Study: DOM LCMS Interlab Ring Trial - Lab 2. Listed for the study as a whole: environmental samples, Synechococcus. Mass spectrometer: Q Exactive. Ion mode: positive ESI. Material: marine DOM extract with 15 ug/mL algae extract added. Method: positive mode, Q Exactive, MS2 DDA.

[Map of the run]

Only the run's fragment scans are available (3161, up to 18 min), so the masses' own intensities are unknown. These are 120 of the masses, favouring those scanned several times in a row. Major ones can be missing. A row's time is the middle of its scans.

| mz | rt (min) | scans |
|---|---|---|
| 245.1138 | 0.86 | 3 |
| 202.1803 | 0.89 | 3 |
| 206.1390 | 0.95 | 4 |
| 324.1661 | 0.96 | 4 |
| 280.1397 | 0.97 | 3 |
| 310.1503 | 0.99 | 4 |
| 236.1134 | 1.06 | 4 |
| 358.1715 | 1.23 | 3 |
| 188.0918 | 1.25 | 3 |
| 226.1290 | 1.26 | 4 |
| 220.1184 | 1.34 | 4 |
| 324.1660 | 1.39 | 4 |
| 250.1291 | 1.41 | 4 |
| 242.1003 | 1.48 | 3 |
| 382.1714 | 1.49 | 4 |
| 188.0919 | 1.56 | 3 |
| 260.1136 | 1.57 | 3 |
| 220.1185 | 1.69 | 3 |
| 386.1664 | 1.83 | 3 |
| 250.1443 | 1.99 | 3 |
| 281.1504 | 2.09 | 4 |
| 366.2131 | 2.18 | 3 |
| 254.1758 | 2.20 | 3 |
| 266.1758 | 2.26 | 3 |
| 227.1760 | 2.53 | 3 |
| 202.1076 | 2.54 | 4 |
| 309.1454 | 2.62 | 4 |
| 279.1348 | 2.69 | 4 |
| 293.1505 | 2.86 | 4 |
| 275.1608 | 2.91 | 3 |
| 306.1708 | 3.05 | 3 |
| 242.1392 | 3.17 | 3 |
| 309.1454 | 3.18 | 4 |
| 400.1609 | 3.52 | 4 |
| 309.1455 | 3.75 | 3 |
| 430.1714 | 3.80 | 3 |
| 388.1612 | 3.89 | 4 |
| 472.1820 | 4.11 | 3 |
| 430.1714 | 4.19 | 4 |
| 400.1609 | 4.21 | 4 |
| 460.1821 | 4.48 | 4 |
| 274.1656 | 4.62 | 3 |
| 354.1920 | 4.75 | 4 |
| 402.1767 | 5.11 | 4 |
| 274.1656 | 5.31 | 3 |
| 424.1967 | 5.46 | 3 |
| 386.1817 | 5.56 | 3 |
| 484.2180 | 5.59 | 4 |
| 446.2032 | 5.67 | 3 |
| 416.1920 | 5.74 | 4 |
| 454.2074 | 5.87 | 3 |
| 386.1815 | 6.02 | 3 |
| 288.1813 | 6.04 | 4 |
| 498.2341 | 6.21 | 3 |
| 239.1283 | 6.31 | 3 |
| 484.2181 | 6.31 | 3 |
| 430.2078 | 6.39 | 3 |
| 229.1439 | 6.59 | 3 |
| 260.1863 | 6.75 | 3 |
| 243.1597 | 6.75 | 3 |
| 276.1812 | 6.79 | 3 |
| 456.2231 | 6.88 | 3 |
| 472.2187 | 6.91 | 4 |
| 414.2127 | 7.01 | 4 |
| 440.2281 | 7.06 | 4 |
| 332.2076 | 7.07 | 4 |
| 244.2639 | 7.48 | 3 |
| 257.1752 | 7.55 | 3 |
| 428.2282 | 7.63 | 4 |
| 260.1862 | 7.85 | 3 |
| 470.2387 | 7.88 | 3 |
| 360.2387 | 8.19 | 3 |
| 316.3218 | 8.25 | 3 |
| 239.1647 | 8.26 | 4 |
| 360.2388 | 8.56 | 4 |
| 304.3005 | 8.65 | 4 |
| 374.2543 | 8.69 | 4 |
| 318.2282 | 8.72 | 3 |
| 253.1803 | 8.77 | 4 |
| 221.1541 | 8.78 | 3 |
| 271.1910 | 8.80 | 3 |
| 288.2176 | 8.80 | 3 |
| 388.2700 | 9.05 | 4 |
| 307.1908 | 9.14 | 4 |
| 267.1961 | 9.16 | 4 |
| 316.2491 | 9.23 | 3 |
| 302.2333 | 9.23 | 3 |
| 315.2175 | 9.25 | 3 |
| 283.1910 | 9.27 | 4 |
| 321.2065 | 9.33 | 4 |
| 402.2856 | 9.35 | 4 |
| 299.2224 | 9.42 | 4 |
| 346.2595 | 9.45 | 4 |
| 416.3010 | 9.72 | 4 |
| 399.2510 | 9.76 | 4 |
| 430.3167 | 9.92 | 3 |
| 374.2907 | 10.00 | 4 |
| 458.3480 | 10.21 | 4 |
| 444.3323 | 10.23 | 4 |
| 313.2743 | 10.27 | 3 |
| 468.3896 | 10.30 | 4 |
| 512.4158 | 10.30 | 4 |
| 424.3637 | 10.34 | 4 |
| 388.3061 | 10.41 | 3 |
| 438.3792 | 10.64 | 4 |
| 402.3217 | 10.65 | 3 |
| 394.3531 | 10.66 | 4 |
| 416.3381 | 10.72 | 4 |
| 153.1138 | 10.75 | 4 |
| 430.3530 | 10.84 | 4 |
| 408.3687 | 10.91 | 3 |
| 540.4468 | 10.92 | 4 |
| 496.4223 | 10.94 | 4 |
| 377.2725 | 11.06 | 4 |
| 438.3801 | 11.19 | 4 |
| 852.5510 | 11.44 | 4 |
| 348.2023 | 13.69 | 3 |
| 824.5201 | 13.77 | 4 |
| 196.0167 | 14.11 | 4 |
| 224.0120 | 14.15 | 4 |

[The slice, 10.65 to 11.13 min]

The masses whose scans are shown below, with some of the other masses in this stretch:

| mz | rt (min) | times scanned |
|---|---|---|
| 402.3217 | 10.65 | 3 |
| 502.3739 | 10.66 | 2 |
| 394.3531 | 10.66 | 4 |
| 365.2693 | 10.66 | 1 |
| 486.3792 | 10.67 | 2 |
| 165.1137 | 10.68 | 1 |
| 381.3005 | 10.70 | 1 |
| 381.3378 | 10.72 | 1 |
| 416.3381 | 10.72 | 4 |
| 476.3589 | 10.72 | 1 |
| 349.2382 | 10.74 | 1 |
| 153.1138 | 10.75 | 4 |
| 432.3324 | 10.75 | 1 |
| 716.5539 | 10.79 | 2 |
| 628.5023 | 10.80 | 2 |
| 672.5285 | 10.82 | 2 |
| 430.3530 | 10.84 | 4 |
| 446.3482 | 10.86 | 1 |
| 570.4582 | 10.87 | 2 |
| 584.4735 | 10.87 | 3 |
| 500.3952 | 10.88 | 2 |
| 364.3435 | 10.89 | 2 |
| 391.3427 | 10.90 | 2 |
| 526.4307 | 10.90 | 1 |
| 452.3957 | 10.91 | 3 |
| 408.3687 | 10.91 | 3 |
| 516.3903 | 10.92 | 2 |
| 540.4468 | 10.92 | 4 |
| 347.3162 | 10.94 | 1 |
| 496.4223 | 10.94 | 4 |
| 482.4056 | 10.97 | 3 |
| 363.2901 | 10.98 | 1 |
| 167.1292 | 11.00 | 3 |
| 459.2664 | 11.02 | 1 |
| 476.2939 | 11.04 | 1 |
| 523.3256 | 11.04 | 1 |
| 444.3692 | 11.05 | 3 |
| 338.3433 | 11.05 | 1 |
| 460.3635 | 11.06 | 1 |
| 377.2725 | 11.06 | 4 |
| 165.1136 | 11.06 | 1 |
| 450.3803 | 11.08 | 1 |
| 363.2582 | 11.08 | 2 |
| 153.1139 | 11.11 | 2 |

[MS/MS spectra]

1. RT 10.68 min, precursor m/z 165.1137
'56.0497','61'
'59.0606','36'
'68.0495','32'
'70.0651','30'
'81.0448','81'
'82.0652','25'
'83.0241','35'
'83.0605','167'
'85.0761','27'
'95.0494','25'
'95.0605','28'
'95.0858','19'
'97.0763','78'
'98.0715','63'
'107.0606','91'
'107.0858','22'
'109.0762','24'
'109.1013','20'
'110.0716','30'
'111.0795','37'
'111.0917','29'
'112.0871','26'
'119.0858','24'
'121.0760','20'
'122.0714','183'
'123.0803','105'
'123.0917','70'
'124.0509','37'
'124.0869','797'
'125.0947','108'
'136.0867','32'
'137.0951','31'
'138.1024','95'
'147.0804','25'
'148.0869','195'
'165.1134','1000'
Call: Assigned product ions: 148.0869 C8H10N3+, 124.0869 C6H10N3+, 122.0714 C6H8N3+, 83.0605 C4H7N2+. The ion is C8H13N4+. Confidence 1.00.

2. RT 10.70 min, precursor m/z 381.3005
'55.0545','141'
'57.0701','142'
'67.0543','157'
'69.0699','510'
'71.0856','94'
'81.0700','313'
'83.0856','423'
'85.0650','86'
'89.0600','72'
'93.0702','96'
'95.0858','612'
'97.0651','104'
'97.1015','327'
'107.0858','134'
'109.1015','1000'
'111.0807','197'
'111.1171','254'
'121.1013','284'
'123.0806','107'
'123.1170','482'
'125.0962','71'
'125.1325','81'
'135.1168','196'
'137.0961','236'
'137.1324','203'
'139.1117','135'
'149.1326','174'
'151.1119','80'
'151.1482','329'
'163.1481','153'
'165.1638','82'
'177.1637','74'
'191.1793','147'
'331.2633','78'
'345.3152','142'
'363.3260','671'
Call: Fragment formulas: 109.1015 C8H13+, 95.0858 C7H11+, 69.0699 C5H9+. The ion is C23H41O4+. Confidence 0.93.

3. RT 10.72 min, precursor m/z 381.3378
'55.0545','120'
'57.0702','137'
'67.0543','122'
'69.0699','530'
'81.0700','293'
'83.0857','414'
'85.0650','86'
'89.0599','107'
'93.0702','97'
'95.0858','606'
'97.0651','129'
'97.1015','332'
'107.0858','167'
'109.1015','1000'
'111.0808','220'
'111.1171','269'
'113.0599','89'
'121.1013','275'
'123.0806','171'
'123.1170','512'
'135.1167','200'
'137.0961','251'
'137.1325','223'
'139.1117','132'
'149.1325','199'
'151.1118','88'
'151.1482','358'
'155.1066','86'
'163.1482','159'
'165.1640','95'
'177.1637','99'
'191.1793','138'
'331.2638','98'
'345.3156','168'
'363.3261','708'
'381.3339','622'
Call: Fragments: 363.3261 C24H43O2+, 109.1015 C8H13+. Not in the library, but it fragments like FA 22:1 offset by +42.0106 = +C2H2O. So [M+H]+ of C24H44O3. The scaffold is a hypothesis.

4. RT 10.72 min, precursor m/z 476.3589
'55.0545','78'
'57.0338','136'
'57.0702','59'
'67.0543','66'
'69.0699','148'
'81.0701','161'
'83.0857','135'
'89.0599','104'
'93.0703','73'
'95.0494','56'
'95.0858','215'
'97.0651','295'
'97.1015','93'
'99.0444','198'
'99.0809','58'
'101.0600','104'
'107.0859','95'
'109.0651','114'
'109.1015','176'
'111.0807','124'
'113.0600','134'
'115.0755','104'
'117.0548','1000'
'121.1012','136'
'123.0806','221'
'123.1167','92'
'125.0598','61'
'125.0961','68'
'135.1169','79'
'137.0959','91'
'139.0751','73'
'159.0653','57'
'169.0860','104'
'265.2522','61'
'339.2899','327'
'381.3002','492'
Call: Fragments: 381.3002 C23H41O4+, 339.2899 C21H39O3+, 117.0548 C5H9O3+. C25H50NO7+; most likely C25H46O7 as [M+NH4]+. No structure assigned. Confidence 0.99.

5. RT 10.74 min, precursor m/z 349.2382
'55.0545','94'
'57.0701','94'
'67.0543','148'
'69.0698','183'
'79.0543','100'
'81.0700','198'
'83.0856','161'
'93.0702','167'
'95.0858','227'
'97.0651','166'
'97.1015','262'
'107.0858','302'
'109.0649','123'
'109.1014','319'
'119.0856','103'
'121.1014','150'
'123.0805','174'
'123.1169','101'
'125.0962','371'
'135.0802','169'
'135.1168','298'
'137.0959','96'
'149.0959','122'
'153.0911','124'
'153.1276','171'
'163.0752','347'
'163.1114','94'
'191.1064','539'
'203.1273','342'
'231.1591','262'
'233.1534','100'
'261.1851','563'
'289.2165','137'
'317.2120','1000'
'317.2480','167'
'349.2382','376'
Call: Assigned product ions: 317.2120 C20H29O3+, 261.1851 C17H25O2+. The ion is C21H33O4+. Confidence 1.00.

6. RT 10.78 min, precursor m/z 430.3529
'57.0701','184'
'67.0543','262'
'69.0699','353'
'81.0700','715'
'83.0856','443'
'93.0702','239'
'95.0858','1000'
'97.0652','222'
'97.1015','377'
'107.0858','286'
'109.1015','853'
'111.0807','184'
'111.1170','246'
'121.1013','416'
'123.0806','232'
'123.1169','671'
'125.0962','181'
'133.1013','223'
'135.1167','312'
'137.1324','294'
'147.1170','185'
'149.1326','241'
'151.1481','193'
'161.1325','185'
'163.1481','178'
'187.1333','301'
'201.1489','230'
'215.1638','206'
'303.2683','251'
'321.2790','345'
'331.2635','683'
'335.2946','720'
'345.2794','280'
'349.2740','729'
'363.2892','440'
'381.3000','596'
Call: Assigned product ions: 349.2740 C22H37O3+, 335.2946 C22H39O2+, 109.1015 C8H13+, 95.0858 C7H11+. C24H48NO5+; most likely C24H44O5 as [M+NH4]+. No structure assigned. Confidence 0.98.

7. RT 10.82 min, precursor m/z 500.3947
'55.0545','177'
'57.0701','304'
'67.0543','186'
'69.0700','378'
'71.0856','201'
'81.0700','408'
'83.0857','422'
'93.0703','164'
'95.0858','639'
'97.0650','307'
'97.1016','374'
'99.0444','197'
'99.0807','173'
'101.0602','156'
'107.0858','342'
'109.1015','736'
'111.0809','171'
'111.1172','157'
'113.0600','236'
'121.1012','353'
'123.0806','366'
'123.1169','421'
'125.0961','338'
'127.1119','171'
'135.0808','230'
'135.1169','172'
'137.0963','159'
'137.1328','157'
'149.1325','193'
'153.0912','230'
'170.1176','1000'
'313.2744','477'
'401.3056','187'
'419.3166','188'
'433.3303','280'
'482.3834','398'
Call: Fragments: 170.1176 C9H16NO2+, 109.1015 C8H13+, 95.0858 C7H11+. C28H54NO6+; most likely C28H53NO6 as [M+H]+. No structure assigned. Confidence 0.86.
Candidates for C28H53NO6 [M+H]+, with the chance of each: CCCCCCCCCCCCCCCC(=O)OCC(CO)OC(=O)CCCCCCCC(N)=O (in silico) 0.10; CCCCCCCCCCCCCCCC(=O)OCC(O)COC(=O)CCCCCCCC(N)=O (in silico) 0.04; other 0.86

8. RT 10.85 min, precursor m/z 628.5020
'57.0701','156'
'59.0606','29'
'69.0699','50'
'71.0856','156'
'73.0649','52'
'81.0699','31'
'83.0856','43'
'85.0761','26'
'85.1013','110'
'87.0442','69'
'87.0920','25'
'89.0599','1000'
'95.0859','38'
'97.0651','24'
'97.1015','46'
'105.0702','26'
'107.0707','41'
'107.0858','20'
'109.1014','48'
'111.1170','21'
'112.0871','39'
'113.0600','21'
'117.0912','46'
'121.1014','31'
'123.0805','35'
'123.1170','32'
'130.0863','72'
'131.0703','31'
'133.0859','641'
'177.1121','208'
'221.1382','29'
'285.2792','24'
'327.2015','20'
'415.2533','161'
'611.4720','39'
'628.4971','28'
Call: Fragments: 415.2533 C18H39O10+, 177.1121 C8H17O4+, 133.0859 C6H13O3+, 89.0599 C4H9O2+. The ion is C32H70NO10+. Confidence 0.99. Class: Organooxygen compounds.

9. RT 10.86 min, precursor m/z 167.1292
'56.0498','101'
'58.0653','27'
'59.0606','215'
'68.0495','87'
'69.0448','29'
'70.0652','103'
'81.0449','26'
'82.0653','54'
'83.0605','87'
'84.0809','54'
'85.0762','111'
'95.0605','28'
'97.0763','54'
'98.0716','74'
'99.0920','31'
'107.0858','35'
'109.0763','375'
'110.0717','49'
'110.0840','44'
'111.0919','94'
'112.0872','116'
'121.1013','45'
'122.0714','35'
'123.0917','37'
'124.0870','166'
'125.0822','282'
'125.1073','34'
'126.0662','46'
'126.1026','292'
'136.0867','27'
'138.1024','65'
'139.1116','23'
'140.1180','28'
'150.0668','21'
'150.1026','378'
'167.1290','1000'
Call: Assigned product ions: 150.1026 C8H12N3+, 126.1026 C6H12N3+, 109.0763 C6H9N2+. The ion is C8H15N4+. Confidence 0.99.

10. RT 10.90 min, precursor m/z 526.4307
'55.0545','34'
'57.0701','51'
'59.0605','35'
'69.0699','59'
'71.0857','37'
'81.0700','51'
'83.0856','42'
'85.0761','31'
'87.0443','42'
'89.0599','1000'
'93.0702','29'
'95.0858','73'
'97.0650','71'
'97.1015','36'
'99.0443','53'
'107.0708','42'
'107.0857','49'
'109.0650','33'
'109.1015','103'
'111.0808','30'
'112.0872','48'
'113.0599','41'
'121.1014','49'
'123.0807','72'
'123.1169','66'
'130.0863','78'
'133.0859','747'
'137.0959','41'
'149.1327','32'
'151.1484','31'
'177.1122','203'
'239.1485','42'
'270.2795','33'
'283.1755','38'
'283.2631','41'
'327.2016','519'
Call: Fragment formulas: 327.2016 C14H31O8+, 123.1169 C9H15+, 109.1015 C8H13+, 97.0650 C6H9O+, 95.0858 C7H11+, 69.0699 C5H9+. C27H60NO8+; most likely C27H56O8 as [M+NH4]+. No structure assigned. Confidence 0.94.
Candidates for C27H56O8 [M+NH4]+, with the chance of each: CCCCCCCCCCCCCOCCOCCOCCOCCOCCOCCOCCO 0.19; CCCCCCCCCCCC(C)OCCOCCOCCOCCOCCOCCOCCO (in silico) 0.10; other 0.71

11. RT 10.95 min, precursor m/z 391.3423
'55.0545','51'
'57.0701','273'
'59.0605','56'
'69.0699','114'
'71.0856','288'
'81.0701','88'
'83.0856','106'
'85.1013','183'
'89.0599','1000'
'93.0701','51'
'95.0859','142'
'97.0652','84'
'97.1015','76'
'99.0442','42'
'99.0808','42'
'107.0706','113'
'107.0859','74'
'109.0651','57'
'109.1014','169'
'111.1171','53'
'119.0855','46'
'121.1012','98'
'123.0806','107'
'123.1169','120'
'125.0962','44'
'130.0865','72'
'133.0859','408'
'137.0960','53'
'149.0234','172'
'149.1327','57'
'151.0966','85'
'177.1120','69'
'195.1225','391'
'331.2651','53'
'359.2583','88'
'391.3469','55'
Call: Fragments: 195.1225 C8H19O5+, 71.0856 C5H11+, 57.0701 C4H9+. The ion is C22H47O5+. Confidence 1.00.

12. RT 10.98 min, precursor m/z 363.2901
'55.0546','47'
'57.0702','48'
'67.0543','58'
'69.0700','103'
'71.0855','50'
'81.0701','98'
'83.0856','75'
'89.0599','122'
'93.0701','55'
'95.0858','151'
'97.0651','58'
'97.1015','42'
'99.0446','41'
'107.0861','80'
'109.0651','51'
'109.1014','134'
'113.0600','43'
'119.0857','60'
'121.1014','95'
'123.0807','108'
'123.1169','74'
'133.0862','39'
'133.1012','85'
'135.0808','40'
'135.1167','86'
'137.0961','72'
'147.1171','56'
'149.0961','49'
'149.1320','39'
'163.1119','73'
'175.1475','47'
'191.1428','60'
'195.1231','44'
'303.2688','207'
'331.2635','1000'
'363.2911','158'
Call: Peaks explained: 331.2635 C22H35O2+, 303.2688 C21H35O+, 95.0858 C7H11+. The ion is C23H39O3+. Confidence 1.00.

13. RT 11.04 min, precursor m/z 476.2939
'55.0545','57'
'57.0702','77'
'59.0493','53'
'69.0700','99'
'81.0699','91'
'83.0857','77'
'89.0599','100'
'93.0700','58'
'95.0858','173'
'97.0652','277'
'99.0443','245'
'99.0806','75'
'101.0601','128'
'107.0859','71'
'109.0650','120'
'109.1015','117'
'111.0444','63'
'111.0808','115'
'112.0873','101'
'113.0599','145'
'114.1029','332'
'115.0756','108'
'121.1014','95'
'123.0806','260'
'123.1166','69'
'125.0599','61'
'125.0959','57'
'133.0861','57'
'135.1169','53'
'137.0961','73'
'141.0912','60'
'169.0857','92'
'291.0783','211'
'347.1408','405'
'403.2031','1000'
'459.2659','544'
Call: Precursor loses NH3 to 459.2659. Low-mass fragments fit 114.1029 C5H12N3+, 113.0599 C6H9O2+, 99.0443 C5H7O2+, 97.0652 C6H9O+, 95.0858 C7H11+. No confident formula. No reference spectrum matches.

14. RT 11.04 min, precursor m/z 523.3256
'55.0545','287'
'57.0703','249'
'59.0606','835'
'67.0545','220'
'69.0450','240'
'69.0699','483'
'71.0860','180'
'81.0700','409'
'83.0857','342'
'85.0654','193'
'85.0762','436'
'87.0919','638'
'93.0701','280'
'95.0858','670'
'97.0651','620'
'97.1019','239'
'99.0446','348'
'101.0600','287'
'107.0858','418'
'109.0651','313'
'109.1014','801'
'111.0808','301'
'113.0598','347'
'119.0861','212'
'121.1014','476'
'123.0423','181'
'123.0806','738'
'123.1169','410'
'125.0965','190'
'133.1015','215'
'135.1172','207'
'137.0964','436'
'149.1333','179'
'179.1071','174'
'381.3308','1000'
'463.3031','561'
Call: Precursor loses C2H4O2 to 463.3031. Best ion formula, uncertain: C27H48NaO8+. Another ion of the same compound would help confirm this. Confidence 0.72.

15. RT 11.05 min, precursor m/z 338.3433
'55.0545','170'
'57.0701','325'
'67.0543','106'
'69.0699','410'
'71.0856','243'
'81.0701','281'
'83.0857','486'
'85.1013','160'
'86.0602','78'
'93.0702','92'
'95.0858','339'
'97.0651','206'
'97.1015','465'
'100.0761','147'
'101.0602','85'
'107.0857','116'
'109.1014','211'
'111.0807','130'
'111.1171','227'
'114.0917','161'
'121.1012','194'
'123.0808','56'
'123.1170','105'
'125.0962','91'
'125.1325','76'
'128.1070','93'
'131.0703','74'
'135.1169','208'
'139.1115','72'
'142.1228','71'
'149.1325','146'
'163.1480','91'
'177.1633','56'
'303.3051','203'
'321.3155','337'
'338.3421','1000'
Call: Peaks explained: 97.1015 C7H13+, 83.0857 C6H11+. The ion is C22H44NO+. Confidence 1.00.

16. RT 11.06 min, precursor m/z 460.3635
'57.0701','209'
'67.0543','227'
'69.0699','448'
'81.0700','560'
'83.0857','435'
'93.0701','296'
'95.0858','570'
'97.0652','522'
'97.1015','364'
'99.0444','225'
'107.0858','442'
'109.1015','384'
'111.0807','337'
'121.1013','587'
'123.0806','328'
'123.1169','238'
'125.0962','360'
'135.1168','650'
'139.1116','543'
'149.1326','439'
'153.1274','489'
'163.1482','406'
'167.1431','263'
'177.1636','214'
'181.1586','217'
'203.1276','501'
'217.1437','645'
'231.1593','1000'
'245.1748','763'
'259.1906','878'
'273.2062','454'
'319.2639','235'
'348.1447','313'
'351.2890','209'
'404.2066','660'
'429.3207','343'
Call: Fragments: 259.1906 C14H27O4+, 245.1748 C13H25O4+, 231.1593 C12H23O4+, 135.1168 C10H15+. C25H50NO6+; most likely C25H46O6 as [M+NH4]+. No structure assigned. Confidence 0.90.

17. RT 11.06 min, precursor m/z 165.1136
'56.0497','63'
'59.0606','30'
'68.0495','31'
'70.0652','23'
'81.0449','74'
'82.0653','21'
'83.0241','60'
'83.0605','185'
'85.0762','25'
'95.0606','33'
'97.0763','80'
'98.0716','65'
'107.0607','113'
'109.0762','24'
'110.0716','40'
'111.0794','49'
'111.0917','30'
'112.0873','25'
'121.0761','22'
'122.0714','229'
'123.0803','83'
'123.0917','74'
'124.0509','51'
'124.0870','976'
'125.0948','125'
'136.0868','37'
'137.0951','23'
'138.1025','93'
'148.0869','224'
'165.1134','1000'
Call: Peaks explained: 124.0870 C6H10N3+, 122.0714 C6H8N3+. The ion is C8H13N4+. Confidence 1.00.

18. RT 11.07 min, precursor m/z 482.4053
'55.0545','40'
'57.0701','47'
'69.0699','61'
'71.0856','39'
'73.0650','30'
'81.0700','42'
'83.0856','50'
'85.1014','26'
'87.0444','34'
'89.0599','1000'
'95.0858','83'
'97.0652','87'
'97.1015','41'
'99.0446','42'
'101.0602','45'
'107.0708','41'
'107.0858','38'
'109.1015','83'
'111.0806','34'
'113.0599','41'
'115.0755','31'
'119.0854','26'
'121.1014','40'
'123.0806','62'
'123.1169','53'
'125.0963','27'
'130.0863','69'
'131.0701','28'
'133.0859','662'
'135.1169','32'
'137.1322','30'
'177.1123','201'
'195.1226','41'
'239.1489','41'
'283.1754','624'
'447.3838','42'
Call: Peaks explained: 283.1754 C12H27O7+, 109.1015 C8H13+, 97.0652 C6H9O+. C25H56NO7+; most likely C25H52O7 as [M+NH4]+. No structure assigned. Confidence 0.84.
Candidates for C25H52O7 [M+NH4]+, with the chance of each: CCCCCCCCCCCCCOCCOCCOCCOCCOCCOCCO 0.13; CCCCCCCCCCCC(C)OCCOCCOCCOCCOCCOCCO (in silico) 0.07; other 0.80

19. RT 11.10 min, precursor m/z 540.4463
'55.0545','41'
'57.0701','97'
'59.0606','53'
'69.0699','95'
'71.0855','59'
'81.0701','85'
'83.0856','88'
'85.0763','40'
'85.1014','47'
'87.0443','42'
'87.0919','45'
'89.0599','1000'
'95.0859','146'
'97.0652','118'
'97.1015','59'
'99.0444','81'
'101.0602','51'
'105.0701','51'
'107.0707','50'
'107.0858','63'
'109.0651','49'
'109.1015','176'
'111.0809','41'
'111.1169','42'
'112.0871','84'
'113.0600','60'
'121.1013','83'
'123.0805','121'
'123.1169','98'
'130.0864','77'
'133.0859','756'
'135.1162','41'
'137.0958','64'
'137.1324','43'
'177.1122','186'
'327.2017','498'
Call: Best ion formula, uncertain: C28H62NO8+. This scan alone may not settle the call. Confidence 0.72.
Candidates for C28H58O8 [M+NH4]+, with the chance of each: CCCCCCCCCCCCCCOCCOCCOCCOCCOCCOCCOCCO 0.29; other 0.71

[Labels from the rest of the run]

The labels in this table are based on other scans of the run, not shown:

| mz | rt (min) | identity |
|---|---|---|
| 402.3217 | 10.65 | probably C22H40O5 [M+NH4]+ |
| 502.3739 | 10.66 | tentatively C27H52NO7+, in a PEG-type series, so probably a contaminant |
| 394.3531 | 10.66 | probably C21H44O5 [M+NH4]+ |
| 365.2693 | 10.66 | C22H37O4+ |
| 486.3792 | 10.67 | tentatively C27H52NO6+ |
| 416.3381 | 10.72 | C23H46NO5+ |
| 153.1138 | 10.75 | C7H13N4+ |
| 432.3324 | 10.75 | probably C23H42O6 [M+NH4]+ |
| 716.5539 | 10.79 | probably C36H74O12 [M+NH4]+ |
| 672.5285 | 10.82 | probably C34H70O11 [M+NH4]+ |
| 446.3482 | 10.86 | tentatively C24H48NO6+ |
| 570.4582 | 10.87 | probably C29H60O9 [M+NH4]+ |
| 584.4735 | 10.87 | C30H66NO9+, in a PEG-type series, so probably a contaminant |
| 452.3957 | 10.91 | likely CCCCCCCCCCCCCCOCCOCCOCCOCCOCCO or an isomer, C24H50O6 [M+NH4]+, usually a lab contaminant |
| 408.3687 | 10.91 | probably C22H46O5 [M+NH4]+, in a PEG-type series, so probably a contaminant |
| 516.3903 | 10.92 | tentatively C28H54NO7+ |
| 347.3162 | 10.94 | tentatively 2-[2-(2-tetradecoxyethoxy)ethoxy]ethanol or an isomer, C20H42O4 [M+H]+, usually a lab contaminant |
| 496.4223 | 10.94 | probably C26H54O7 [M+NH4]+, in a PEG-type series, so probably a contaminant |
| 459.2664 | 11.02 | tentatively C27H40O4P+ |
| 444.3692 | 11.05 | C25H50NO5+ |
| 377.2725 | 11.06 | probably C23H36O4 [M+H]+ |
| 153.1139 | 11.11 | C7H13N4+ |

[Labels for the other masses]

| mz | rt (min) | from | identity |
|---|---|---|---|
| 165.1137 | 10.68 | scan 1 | C8H13N4+ |
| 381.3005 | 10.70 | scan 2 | C23H41O4+ |
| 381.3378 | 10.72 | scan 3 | probably C24H44O3 [M+H]+ |
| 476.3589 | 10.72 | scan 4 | probably C25H46O7 [M+NH4]+ |
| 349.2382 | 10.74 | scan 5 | C21H33O4+ |
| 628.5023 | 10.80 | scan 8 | C32H70NO10+ |
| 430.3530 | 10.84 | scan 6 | probably C24H44O5 [M+NH4]+ |
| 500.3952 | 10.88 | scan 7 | probably C28H53NO6 [M+H]+ |
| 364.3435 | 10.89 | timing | probably [M+NH4]+ of the molecule that gives 347.3162 (tentatively 2-[2-(2-tetradecoxyethoxy)ethoxy]ethanol or an isomer), usually a lab contaminant |
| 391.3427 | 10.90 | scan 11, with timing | probably [M+H]+ of the molecule that gives 408.3687 (C22H46O5), in a PEG-type series, so probably a contaminant |
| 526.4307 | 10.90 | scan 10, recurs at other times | probably C27H56O8 [M+NH4]+ (perhaps background, or a peak's tail) |
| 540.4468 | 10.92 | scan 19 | tentatively C28H62NO8+, in a PEG-type series, so probably a contaminant |
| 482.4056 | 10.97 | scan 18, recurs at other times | probably C25H52O7 [M+NH4]+ (perhaps background, or a peak's tail) |
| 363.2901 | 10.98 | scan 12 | C23H39O3+ |
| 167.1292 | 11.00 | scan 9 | C8H15N4+ |
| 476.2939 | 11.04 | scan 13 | unknown |
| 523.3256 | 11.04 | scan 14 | tentatively C27H48NaO8+ |
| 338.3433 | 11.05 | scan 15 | C22H44NO+ |
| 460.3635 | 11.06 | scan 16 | probably C25H46O6 [M+NH4]+ |
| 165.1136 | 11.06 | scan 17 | C8H13N4+ |
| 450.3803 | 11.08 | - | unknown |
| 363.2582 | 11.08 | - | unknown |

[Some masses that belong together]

- At 10.91 min, 2 masses probably come from one molecule, C22H46O5, in a PEG-type series, so probably a contaminant: 408.3687 [M+NH4]+ and 391.3427 [M+H]+.
- At 10.94 min, 2 masses probably come from one molecule, tentatively 2-[2-(2-tetradecoxyethoxy)ethoxy]ethanol or an isomer (C20H42O4), usually a lab contaminant: 347.3162 [M+H]+ and 364.3435 [M+NH4]+.